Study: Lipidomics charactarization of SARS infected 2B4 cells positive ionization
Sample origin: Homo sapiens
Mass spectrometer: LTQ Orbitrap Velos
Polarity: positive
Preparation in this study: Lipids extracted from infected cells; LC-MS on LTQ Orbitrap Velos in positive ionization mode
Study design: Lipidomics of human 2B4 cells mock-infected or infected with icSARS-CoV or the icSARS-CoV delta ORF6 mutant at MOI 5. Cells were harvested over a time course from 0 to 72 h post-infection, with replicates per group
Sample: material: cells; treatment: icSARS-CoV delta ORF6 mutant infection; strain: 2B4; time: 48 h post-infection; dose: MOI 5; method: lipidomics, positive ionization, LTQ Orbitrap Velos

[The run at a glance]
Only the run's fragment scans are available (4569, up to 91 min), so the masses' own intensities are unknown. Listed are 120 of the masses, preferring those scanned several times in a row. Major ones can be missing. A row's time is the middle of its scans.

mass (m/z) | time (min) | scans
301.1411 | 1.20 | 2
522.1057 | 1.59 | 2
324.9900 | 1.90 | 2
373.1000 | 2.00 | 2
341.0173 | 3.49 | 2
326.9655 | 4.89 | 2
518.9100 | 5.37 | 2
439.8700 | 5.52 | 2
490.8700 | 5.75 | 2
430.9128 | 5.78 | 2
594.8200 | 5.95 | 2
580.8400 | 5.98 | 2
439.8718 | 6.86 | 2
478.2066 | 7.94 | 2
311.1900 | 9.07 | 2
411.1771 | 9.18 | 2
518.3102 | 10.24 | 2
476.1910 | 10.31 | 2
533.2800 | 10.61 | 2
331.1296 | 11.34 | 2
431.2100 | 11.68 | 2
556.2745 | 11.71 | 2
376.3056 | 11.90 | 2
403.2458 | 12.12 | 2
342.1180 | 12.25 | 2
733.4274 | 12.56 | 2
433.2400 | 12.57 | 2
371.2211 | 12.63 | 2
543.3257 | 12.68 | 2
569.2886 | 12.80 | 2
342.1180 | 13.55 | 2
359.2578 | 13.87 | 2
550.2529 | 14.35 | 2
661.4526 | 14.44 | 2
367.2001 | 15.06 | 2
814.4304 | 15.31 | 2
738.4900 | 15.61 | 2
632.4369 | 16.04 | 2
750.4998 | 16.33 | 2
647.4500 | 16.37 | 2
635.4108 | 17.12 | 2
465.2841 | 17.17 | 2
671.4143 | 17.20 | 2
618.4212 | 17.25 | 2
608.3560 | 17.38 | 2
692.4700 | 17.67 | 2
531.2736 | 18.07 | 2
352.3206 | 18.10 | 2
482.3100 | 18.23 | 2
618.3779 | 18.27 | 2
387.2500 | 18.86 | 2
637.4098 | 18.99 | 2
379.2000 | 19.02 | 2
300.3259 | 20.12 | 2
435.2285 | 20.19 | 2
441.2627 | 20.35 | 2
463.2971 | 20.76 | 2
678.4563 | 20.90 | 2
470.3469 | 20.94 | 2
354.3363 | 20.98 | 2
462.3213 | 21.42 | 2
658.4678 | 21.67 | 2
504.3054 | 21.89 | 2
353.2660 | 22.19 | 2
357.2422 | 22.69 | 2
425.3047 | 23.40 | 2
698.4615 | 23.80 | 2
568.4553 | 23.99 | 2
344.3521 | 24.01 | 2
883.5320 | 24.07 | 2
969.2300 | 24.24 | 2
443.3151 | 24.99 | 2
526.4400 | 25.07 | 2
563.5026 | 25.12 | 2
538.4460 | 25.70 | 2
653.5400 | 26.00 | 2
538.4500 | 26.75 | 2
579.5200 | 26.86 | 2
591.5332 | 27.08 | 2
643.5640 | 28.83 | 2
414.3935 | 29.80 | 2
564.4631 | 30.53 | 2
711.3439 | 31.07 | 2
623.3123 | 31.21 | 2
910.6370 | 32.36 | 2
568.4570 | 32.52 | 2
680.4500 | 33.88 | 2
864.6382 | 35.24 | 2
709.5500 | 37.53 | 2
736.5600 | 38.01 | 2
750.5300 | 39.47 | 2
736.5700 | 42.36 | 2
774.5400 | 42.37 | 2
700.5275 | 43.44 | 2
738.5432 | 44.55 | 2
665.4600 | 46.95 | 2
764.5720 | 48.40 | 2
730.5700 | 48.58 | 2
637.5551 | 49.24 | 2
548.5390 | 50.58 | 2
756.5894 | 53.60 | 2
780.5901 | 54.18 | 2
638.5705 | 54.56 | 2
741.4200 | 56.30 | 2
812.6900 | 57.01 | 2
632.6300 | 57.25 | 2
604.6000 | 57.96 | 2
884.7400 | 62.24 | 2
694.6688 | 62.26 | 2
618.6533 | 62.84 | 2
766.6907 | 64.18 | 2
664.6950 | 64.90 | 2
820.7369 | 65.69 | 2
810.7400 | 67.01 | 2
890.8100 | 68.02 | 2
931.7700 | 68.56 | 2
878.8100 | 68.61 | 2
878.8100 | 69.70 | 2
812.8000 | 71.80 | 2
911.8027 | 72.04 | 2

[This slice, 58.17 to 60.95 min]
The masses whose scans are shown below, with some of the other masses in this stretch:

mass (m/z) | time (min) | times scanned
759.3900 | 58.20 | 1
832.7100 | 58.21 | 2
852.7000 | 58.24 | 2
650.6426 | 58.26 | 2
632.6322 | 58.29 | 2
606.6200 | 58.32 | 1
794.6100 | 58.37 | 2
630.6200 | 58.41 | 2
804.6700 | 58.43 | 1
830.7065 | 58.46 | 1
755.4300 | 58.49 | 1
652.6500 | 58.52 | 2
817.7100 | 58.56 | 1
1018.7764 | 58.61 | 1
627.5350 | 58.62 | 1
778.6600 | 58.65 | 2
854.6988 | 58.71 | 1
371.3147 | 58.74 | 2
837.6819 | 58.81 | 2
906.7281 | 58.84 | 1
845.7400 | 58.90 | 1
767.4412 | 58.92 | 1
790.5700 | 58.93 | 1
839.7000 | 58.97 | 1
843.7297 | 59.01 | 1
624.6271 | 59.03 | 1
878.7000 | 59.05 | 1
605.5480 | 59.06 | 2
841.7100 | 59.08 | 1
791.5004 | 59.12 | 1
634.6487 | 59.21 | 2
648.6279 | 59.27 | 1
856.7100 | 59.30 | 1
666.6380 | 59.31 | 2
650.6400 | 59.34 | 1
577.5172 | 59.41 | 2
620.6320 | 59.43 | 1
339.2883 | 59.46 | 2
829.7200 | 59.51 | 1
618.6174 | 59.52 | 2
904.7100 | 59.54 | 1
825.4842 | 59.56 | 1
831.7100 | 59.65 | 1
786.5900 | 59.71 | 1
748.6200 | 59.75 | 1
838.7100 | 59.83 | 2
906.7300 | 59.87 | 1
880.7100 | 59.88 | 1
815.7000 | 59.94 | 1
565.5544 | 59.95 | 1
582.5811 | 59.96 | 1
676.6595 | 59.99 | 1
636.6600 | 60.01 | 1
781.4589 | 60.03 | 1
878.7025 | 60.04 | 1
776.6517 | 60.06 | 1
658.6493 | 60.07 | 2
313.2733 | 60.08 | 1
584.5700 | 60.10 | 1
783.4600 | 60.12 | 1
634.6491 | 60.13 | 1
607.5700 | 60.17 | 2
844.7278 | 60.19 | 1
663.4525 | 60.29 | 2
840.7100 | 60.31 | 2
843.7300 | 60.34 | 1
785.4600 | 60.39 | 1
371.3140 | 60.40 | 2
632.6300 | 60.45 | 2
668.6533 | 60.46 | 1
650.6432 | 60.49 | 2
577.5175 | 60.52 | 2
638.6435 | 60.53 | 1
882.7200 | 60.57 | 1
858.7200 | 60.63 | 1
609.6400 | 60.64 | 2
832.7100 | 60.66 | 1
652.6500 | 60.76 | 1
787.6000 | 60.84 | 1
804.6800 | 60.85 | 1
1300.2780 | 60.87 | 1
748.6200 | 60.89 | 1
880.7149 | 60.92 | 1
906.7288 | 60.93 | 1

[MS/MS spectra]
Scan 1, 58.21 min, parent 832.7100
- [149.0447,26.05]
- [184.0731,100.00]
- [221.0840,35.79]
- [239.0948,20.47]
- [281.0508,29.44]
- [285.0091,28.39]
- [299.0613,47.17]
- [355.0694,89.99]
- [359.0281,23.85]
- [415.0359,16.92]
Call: Level 3: PC O-40:0 | C48H98NO7P | [M+H]+. Sum composition; the individual chains are not resolved.
Assigned peaks: m/z 184.0731 C5H15NO4P+

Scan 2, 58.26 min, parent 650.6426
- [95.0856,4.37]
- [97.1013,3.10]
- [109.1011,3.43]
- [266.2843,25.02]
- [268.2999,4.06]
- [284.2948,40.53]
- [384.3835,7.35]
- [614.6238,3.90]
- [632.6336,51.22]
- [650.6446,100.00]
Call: The ion is C42H84NO3+. Confidence 1.00.
Assigned peaks: m/z 95.0856 C7H11+ | m/z 97.1013 C7H13+ | m/z 109.1011 C8H13+ | m/z 266.2843 C18H36N+ | m/z 268.2999 C18H38N+ | m/z 284.2948 C18H38NO+ | m/z 384.3835 C24H50NO2+ | m/z 614.6238 C42H80NO+ (2 H2O lost) | m/z 632.6336 C42H82NO2+ (H2O lost) | m/z 650.6446 precursor

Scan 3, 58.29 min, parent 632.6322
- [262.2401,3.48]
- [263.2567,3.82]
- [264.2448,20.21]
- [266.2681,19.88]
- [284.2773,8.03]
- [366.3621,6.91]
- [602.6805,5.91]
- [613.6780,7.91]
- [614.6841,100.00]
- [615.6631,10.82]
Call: The ion is C42H82NO2+. A better scan would help confirm this.

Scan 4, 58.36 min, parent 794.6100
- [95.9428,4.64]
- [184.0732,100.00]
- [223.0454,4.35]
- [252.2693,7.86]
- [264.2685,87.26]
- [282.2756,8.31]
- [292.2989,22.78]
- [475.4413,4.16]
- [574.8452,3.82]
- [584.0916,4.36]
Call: Ion C46H85NO7P+, likely [M+H]+ of C46H84NO7P; structure open. Confidence 0.81.
Assigned peaks: m/z 184.0732 C5H15NO4P+ | m/z 252.2693 C17H34N+ | m/z 264.2685 C18H34N+ | m/z 292.2989 C20H38N+

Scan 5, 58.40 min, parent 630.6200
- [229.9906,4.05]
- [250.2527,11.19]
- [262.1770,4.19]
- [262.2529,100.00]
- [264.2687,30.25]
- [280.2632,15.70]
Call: [M+H-H2O]+ of Cer 42:2;O2, C42H81NO3 (rule-based lipid annotation). Only the total of carbons and double bonds is known.
Assigned peaks: m/z 250.2527 C17H32N+ | m/z 262.2529 C18H32N+ | m/z 264.2687 C18H34N+ | m/z 280.2632 C18H34NO+

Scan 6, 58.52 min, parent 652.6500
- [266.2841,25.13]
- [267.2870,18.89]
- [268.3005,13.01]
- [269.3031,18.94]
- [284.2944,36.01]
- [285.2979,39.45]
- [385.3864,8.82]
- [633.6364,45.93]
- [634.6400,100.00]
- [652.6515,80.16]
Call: Best ion formula, uncertain: C42H84NO3+. The selected precursor is its M+2 isotope peak.

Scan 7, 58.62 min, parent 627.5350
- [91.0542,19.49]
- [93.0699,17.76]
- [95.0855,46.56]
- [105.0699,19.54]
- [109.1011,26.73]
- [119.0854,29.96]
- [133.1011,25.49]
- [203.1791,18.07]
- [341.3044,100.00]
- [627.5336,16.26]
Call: Ion C41H71O4+, likely [M+H-H2O]+ of C41H72O5; structure open. Confidence 0.95.
Assigned peaks: m/z 91.0542 C7H7+ | m/z 93.0699 C7H9+ | m/z 95.0855 C7H11+ | m/z 105.0699 C8H9+ | m/z 109.1011 C8H13+ | m/z 119.0854 C9H11+ | m/z 133.1011 C10H13+ | m/z 203.1791 C15H23+ | m/z 341.3044 C21H41O3+ | m/z 627.5336 precursor

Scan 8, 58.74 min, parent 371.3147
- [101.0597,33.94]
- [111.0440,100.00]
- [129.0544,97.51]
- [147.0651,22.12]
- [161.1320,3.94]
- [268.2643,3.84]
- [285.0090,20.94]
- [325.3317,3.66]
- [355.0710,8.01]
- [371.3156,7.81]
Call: Likely Di(2-ethylhexyl) adipate, CCCCC(CC)COC(=O)CCCCC(=O)OCC(CC)CCCC (C22H42O4, [M+H]+). Confidence 0.75.
Assigned peaks: m/z 101.0597 C5H9O2+ | m/z 111.0440 C6H7O2+ | m/z 129.0544 C6H9O3+ | m/z 147.0651 C6H11O4+ | m/z 371.3156 precursor
Structure candidates for C22H42O4 [M+H]+, most likely first: Di(2-ethylhexyl) adipate, CCCCC(CC)COC(=O)CCCCC(=O)OCC(CC)CCCC (0.75) | Dioctyl adipate, CCCCCCCCOC(=O)CCCCC(=O)OCCCCCCCC (0.07) | not listed (0.18)

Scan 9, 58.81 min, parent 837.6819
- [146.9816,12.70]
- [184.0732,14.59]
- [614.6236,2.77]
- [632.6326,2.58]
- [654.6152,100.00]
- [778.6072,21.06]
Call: Probably SM 42:1;O2, C47H95N2O6P, as [M+Na]+. Confidence 0.81.
Assigned peaks: m/z 146.9816 C2H5NaO4P+ | m/z 778.6072 C44H86NNaO6P+ (C3H9N lost)

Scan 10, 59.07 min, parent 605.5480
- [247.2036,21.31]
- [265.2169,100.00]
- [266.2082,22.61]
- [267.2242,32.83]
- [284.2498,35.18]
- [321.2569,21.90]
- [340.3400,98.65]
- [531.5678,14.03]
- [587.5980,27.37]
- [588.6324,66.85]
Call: Best ion formula, uncertain: C39H73O4+.

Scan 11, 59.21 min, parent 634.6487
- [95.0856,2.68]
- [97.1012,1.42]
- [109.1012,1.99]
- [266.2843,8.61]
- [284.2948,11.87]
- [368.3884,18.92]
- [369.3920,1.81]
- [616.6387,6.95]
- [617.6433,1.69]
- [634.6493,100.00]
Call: Lipid Cer 42:0;O2 (C42H85NO3, [M+H-H2O]+); chains and positions are not fixed. Confidence 0.91.
Assigned peaks: m/z 95.0856 C7H11+ | m/z 97.1012 C7H13+ | m/z 109.1012 C8H13+ | m/z 266.2843 C18H36N+ | m/z 284.2948 C18H38NO+ | m/z 368.3884 C24H50NO+ | m/z 616.6387 C42H82NO+ (H2O lost) | m/z 634.6493 precursor

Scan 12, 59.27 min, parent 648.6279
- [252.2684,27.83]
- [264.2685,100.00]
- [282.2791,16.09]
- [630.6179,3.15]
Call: Fragments are those of a ceramide. Mass fits Cer 18:1;O2/24:1, C42H81NO3, as [M+H]+. Double-bond positions are not determined.
Assigned peaks: m/z 252.2684 C17H34N+ | m/z 264.2685 C18H34N+ | m/z 282.2791 C18H36NO+

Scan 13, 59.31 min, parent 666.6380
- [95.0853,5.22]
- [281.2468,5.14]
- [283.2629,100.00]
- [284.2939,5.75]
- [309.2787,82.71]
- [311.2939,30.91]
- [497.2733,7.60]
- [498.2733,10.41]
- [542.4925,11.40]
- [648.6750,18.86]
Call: The ion is C42H84NO4+. Confidence 0.96.
Assigned peaks: m/z 95.0853 C7H11+ | m/z 281.2468 C18H33O2+ | m/z 283.2629 C18H35O2+ | m/z 284.2939 C18H38NO+ | m/z 309.2787 C20H37O2+ | m/z 311.2939 C20H39O2+

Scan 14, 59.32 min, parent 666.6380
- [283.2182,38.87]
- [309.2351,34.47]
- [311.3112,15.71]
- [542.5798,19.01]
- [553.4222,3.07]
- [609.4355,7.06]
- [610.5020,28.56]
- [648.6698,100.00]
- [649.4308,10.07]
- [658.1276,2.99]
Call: Best ion formula, uncertain: C42H84NO4+. Much of the strong signal is not assigned to this ion.

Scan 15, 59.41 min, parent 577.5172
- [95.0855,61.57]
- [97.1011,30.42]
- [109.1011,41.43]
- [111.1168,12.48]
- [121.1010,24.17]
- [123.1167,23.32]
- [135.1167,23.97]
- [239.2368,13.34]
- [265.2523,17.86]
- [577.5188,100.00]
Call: The ion is C37H69O4+. Confidence 1.00.
Assigned peaks: m/z 95.0855 C7H11+ | m/z 97.1011 C7H13+ | m/z 109.1011 C8H13+ | m/z 111.1168 C8H15+ | m/z 121.1010 C9H13+ | m/z 123.1167 C9H15+ | m/z 135.1167 C10H15+ | m/z 239.2368 C16H31O+ | m/z 265.2523 C18H33O+ | m/z 577.5188 precursor

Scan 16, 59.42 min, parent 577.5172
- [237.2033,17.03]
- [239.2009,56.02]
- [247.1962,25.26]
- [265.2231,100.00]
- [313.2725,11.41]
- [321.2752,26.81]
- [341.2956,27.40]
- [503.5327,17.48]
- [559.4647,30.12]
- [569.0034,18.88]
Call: The ion is C37H69O4+. A better scan would help confirm this. Much of the strong signal is not assigned to this ion.

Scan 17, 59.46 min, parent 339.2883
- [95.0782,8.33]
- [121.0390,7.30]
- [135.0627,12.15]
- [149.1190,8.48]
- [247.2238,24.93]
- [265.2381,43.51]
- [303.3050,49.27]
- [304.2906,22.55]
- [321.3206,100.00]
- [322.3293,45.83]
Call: The ion is C21H39O3+. A better scan would help confirm this. Much of the strong signal is not assigned to this ion.

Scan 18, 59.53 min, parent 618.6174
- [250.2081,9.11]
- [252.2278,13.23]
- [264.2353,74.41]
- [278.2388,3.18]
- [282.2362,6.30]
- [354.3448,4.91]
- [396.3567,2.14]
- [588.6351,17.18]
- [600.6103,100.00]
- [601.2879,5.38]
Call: Best ion formula, uncertain: C41H80NO2+. Much of the strong signal is not assigned to this ion.

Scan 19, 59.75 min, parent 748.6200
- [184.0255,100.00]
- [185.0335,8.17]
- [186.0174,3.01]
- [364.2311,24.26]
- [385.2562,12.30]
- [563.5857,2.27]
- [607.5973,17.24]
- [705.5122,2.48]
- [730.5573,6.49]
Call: Best ion formula, uncertain: C42H87NO7P+. A better scan would help confirm this.

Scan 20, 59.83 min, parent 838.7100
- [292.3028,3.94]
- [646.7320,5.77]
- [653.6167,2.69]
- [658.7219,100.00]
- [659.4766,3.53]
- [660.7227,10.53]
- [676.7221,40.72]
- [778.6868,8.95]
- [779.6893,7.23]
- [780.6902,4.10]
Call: Ion C50H96NO8+, likely [M+H]+ of C50H95NO8; structure open. A better scan would help confirm this. Confidence 0.91.
Assigned peaks: m/z 658.7219 C46H92N+

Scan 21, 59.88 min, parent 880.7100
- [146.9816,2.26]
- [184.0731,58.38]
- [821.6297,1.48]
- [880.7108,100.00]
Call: A weak lead: PC O-44:4, C52H98NO7P, [M+H]+. Confidence 0.53.
Assigned peaks: m/z 184.0731 C5H15NO4P+ | m/z 880.7108 precursor

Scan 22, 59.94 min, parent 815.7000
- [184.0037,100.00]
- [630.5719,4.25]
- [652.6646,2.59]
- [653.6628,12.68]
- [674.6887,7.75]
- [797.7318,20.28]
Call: Best ion formula, uncertain: C47H96N2O6P+.

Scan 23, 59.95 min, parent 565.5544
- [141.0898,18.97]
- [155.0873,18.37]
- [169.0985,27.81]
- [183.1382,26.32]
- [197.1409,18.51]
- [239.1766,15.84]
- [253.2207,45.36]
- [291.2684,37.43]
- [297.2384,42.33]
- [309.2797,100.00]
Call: Best ion formula, uncertain: C37H73O3+. Another ion of the same compound would help confirm this.

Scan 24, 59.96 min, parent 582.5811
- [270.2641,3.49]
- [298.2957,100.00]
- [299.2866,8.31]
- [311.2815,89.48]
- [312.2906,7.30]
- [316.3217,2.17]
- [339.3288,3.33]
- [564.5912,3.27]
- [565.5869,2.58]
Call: The ion is C37H76NO3+. A better scan would help confirm this.

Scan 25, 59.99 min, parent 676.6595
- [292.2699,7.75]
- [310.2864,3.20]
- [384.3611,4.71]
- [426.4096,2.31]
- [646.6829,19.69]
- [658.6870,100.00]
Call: Best ion formula, uncertain: C44H86NO3+. Much of the strong signal is not assigned to this ion.

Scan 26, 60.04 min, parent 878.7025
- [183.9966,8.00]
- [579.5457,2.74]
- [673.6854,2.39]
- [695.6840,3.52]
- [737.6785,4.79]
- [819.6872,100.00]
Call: Best ion formula, uncertain: C52H97NO7P+. A better scan would help confirm this. Confidence 0.62.
Assigned peaks: m/z 737.6785 C50H89O3+ | m/z 819.6872 C50H94NO5P+•

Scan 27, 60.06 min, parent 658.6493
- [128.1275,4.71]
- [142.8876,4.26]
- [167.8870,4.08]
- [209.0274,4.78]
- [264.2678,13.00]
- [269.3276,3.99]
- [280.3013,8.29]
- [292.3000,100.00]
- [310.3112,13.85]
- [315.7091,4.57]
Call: Best ion formula, uncertain: C44H84NO2+. A better scan would help confirm this. Confidence 0.79.
Assigned peaks: m/z 264.2678 C18H34N+ | m/z 292.3000 C20H38N+ | m/z 310.3112 C20H40NO+

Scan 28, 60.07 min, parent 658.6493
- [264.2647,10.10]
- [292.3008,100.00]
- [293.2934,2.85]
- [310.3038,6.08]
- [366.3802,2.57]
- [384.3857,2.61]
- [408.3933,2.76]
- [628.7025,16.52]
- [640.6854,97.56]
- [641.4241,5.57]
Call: Best ion formula, uncertain: C44H84NO2+. A better scan would help confirm this. Much of the strong signal is not assigned to this ion.

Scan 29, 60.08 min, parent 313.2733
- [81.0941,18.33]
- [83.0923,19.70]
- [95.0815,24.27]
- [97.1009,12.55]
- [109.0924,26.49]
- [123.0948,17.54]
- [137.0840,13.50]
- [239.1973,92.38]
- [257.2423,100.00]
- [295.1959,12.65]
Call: Best ion formula, uncertain: C19H37O3+. Much of the strong signal is not assigned to this ion.

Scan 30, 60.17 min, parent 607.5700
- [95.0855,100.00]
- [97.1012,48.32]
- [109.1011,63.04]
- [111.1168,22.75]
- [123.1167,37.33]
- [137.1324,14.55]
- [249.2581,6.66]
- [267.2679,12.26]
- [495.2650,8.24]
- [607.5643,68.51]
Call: Fragments with one fitting formula: 137.1324 C10H17+, 123.1167 C9H15+, 111.1168 C8H15+, 109.1011 C8H13+, 97.1012 C7H13+, 95.0855 C7H11+. Formula: undetermined. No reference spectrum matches.

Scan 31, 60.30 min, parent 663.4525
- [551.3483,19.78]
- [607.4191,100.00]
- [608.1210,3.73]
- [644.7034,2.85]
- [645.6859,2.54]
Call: The ion is C42H64O4P+. A better scan would help confirm this. Much of the strong signal is not assigned to this ion.

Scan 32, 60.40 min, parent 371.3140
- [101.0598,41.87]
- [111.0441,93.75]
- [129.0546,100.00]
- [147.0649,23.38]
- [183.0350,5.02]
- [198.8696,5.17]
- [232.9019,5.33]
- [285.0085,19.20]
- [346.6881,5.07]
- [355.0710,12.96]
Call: Likely Di(2-ethylhexyl) adipate, CCCCC(CC)COC(=O)CCCCC(=O)OCC(CC)CCCC (C22H42O4, [M+H]+). Confidence 0.75.
Assigned peaks: m/z 101.0598 C5H9O2+ | m/z 111.0441 C6H7O2+ | m/z 129.0546 C6H9O3+ | m/z 147.0649 C6H11O4+
Structure candidates for C22H42O4 [M+H]+, most likely first: Di(2-ethylhexyl) adipate, CCCCC(CC)COC(=O)CCCCC(=O)OCC(CC)CCCC (0.75) | Dioctyl adipate, CCCCCCCCOC(=O)CCCCC(=O)OCCCCCCCC (0.07) | not listed (0.18)

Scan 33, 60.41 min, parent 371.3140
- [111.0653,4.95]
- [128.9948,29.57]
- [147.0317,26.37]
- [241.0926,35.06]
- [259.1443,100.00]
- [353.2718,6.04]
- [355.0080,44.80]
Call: The ion is C22H43O4+. A better scan would help confirm this. Much of the strong signal is not assigned to this ion.

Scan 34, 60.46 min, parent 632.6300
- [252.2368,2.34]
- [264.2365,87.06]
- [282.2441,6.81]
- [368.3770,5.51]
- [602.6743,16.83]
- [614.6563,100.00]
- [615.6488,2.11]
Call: The ion is C42H82NO2+. A better scan would help confirm this. Much of the strong signal is not assigned to this ion.

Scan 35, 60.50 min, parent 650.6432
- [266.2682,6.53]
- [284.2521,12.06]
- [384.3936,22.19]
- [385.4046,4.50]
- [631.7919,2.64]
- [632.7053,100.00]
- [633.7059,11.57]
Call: Best ion formula, uncertain: C42H84NO3+.

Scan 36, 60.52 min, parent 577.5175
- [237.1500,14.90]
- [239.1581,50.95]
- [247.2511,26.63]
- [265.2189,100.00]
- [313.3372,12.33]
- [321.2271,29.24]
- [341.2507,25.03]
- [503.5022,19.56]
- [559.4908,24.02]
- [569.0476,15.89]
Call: The ion is C37H69O4+. A better scan would help confirm this. Much of the strong signal is not assigned to this ion.

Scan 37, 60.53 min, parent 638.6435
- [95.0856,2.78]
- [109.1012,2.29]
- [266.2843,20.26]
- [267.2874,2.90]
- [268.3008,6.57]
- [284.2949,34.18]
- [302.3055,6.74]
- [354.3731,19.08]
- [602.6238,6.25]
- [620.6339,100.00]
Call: Probably Cer 41:0;O2, C41H83NO3, as [M+H]+. Confidence 0.82.
Assigned peaks: m/z 266.2843 C18H36N+ | m/z 268.3008 C18H38N+ | m/z 284.2949 C18H38NO+ | m/z 302.3055 C18H40NO2+ | m/z 354.3731 C23H48NO+ | m/z 602.6238 C41H80NO+ (2 H2O lost) | m/z 620.6339 C41H82NO2+ (H2O lost)

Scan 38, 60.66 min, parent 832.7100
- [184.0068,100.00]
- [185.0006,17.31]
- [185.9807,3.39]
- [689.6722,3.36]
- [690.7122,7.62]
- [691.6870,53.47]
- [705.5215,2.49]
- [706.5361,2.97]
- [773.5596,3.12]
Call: Best ion formula, uncertain: C48H99NO7P+. A better scan would help confirm this.

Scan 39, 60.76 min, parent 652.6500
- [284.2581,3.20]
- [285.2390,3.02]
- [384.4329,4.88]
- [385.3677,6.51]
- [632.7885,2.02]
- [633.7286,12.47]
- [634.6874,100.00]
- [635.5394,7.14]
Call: Best ion formula, uncertain: C42H84NO3+. The selected precursor is its M+2 isotope peak.

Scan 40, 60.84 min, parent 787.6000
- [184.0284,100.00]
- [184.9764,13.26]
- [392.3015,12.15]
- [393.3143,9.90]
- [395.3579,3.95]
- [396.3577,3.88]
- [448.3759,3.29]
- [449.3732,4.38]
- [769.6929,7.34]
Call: Best ion formula, uncertain: C44H85NO8P+. The selected precursor is its M+1 isotope peak. Confidence 0.55.

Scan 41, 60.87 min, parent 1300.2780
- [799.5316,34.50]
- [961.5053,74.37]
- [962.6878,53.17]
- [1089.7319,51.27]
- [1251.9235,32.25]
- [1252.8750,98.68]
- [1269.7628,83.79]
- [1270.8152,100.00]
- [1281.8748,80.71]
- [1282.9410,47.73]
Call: Best ion formula, uncertain: C84H167N2O6+. Another ion of the same compound would help confirm this. Much of the strong signal is not assigned to this ion.

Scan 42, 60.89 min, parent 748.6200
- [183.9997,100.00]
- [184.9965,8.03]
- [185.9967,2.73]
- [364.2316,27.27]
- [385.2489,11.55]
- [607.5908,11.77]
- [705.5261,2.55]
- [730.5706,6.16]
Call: A weak lead: PC O-34:0, C42H86NO7P, [M+H]+. Confidence 0.51.
Assigned peaks: m/z 183.9997 C3H7NO6P+ | m/z 385.2489 C21H38O4P+

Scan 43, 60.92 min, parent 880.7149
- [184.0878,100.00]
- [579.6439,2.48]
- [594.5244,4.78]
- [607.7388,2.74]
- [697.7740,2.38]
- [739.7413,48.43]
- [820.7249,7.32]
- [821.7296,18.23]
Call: A weak lead: PC 44:2, C52H100NO8P, [M+H-H2O]+. Confidence 0.59.
Assigned peaks: m/z 594.5244 C33H73NO5P+

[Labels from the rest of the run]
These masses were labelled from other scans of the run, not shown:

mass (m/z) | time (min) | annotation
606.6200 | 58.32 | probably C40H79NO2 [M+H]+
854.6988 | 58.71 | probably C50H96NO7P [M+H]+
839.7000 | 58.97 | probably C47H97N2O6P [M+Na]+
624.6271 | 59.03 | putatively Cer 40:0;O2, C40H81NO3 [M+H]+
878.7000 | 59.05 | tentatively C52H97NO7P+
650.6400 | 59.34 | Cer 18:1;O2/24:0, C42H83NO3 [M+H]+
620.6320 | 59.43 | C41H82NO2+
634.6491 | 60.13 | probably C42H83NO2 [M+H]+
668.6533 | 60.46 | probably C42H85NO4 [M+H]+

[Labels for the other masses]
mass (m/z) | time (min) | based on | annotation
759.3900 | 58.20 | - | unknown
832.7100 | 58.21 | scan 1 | PC O-40:0, C48H98NO7P [M+H]+
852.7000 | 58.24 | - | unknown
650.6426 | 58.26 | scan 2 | C42H84NO3+
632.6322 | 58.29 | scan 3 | probably C42H82NO2+
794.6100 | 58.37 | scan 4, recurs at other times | probably C46H84NO7P [M+H]+ (perhaps background, or a peak's tail)
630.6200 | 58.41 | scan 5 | Cer 42:2;O2, C42H81NO3 [M+H-H2O]+
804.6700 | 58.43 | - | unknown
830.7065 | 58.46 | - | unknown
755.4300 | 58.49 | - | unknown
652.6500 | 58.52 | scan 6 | perhaps an isotope peak of C42H84NO3+
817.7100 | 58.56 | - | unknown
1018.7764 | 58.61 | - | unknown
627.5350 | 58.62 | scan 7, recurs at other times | probably C41H72O5 [M+H-H2O]+ (perhaps background, or a peak's tail)
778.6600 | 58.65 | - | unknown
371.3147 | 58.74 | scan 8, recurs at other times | likely Di(2-ethylhexyl) adipate, C22H42O4 [M+H]+, usually a lab contaminant (perhaps background, or a peak's tail)
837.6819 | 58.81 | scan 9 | likely SM 42:1;O2, C47H95N2O6P [M+Na]+
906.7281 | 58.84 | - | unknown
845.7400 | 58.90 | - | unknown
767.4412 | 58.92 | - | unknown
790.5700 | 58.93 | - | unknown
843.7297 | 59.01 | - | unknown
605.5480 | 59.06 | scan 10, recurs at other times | tentatively C39H73O4+ (perhaps background, or a peak's tail)
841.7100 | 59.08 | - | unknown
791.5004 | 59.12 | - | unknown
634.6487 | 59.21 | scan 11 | Cer 42:0;O2, C42H85NO3 [M+H-H2O]+
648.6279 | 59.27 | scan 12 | Cer 18:1;O2/24:1, C42H81NO3 [M+H]+
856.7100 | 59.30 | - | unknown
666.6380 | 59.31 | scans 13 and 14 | C42H84NO4+
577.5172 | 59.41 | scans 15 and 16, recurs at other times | C37H69O4+ (perhaps background, or a peak's tail)
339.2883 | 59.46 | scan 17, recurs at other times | probably C21H39O3+ (the spectrum may be mixed) (perhaps background, or a peak's tail)
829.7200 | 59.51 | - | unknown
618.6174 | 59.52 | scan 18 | tentatively C41H80NO2+ (the spectrum may be mixed)
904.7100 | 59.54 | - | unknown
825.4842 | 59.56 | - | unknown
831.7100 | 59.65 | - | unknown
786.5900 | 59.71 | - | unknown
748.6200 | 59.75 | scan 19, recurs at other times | tentatively C42H87NO7P+ (perhaps background, or a peak's tail)
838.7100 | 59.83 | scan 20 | probably C50H95NO8 [M+H]+
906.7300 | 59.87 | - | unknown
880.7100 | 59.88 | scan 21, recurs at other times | tentatively PC O-44:4, C52H98NO7P [M+H]+ (perhaps background, or a peak's tail)
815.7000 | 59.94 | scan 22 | tentatively C47H96N2O6P+
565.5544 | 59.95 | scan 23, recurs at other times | tentatively C37H73O3+ (perhaps background, or a peak's tail)
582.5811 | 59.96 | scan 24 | probably C37H76NO3+
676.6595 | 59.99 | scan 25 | tentatively C44H86NO3+ (the spectrum may be mixed)
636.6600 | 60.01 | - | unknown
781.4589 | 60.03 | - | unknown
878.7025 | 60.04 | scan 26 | tentatively C52H97NO7P+
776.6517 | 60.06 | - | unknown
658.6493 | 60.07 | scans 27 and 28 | tentatively C44H84NO2+
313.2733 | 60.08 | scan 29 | tentatively C19H37O3+ (the spectrum may be mixed)
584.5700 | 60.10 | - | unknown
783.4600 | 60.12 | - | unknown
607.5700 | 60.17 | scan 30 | unknown
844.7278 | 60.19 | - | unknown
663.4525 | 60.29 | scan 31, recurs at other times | probably C42H64O4P+ (the spectrum may be mixed) (perhaps background, or a peak's tail)
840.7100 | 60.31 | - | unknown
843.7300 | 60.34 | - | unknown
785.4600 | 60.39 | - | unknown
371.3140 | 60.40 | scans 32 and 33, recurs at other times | likely Di(2-ethylhexyl) adipate, C22H42O4 [M+H]+, usually a lab contaminant (perhaps background, or a peak's tail)
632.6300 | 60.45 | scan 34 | probably C42H82NO2+ (the spectrum may be mixed)
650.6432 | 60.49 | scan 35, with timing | probably [M+H-H2O]+ of the molecule that gives 668.6533 (C42H85NO4)
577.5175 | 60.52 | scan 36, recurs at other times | probably C37H69O4+ (the spectrum may be mixed) (perhaps background, or a peak's tail)
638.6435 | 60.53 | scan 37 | likely Cer 41:0;O2, C41H83NO3 [M+H]+
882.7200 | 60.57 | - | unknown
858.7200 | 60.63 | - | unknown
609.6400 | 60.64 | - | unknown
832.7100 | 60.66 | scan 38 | tentatively C48H99NO7P+
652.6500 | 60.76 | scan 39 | perhaps an isotope peak of C42H84NO3+
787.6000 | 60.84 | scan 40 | perhaps an isotope peak of C44H85NO8P+
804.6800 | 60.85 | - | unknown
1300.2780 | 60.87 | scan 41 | tentatively C84H167N2O6+ (the spectrum may be mixed)
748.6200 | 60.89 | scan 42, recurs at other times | tentatively PC O-34:0, C42H86NO7P [M+H]+ (perhaps background, or a peak's tail)
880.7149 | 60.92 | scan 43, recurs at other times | tentatively PC 44:2, C52H100NO8P [M+H-H2O]+ (perhaps background, or a peak's tail)
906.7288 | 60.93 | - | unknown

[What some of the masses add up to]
- At 60.46 min, 2 masses probably come from one molecule, C42H85NO4: 668.6533 [M+H]+ and 650.6432 [M+H-H2O]+.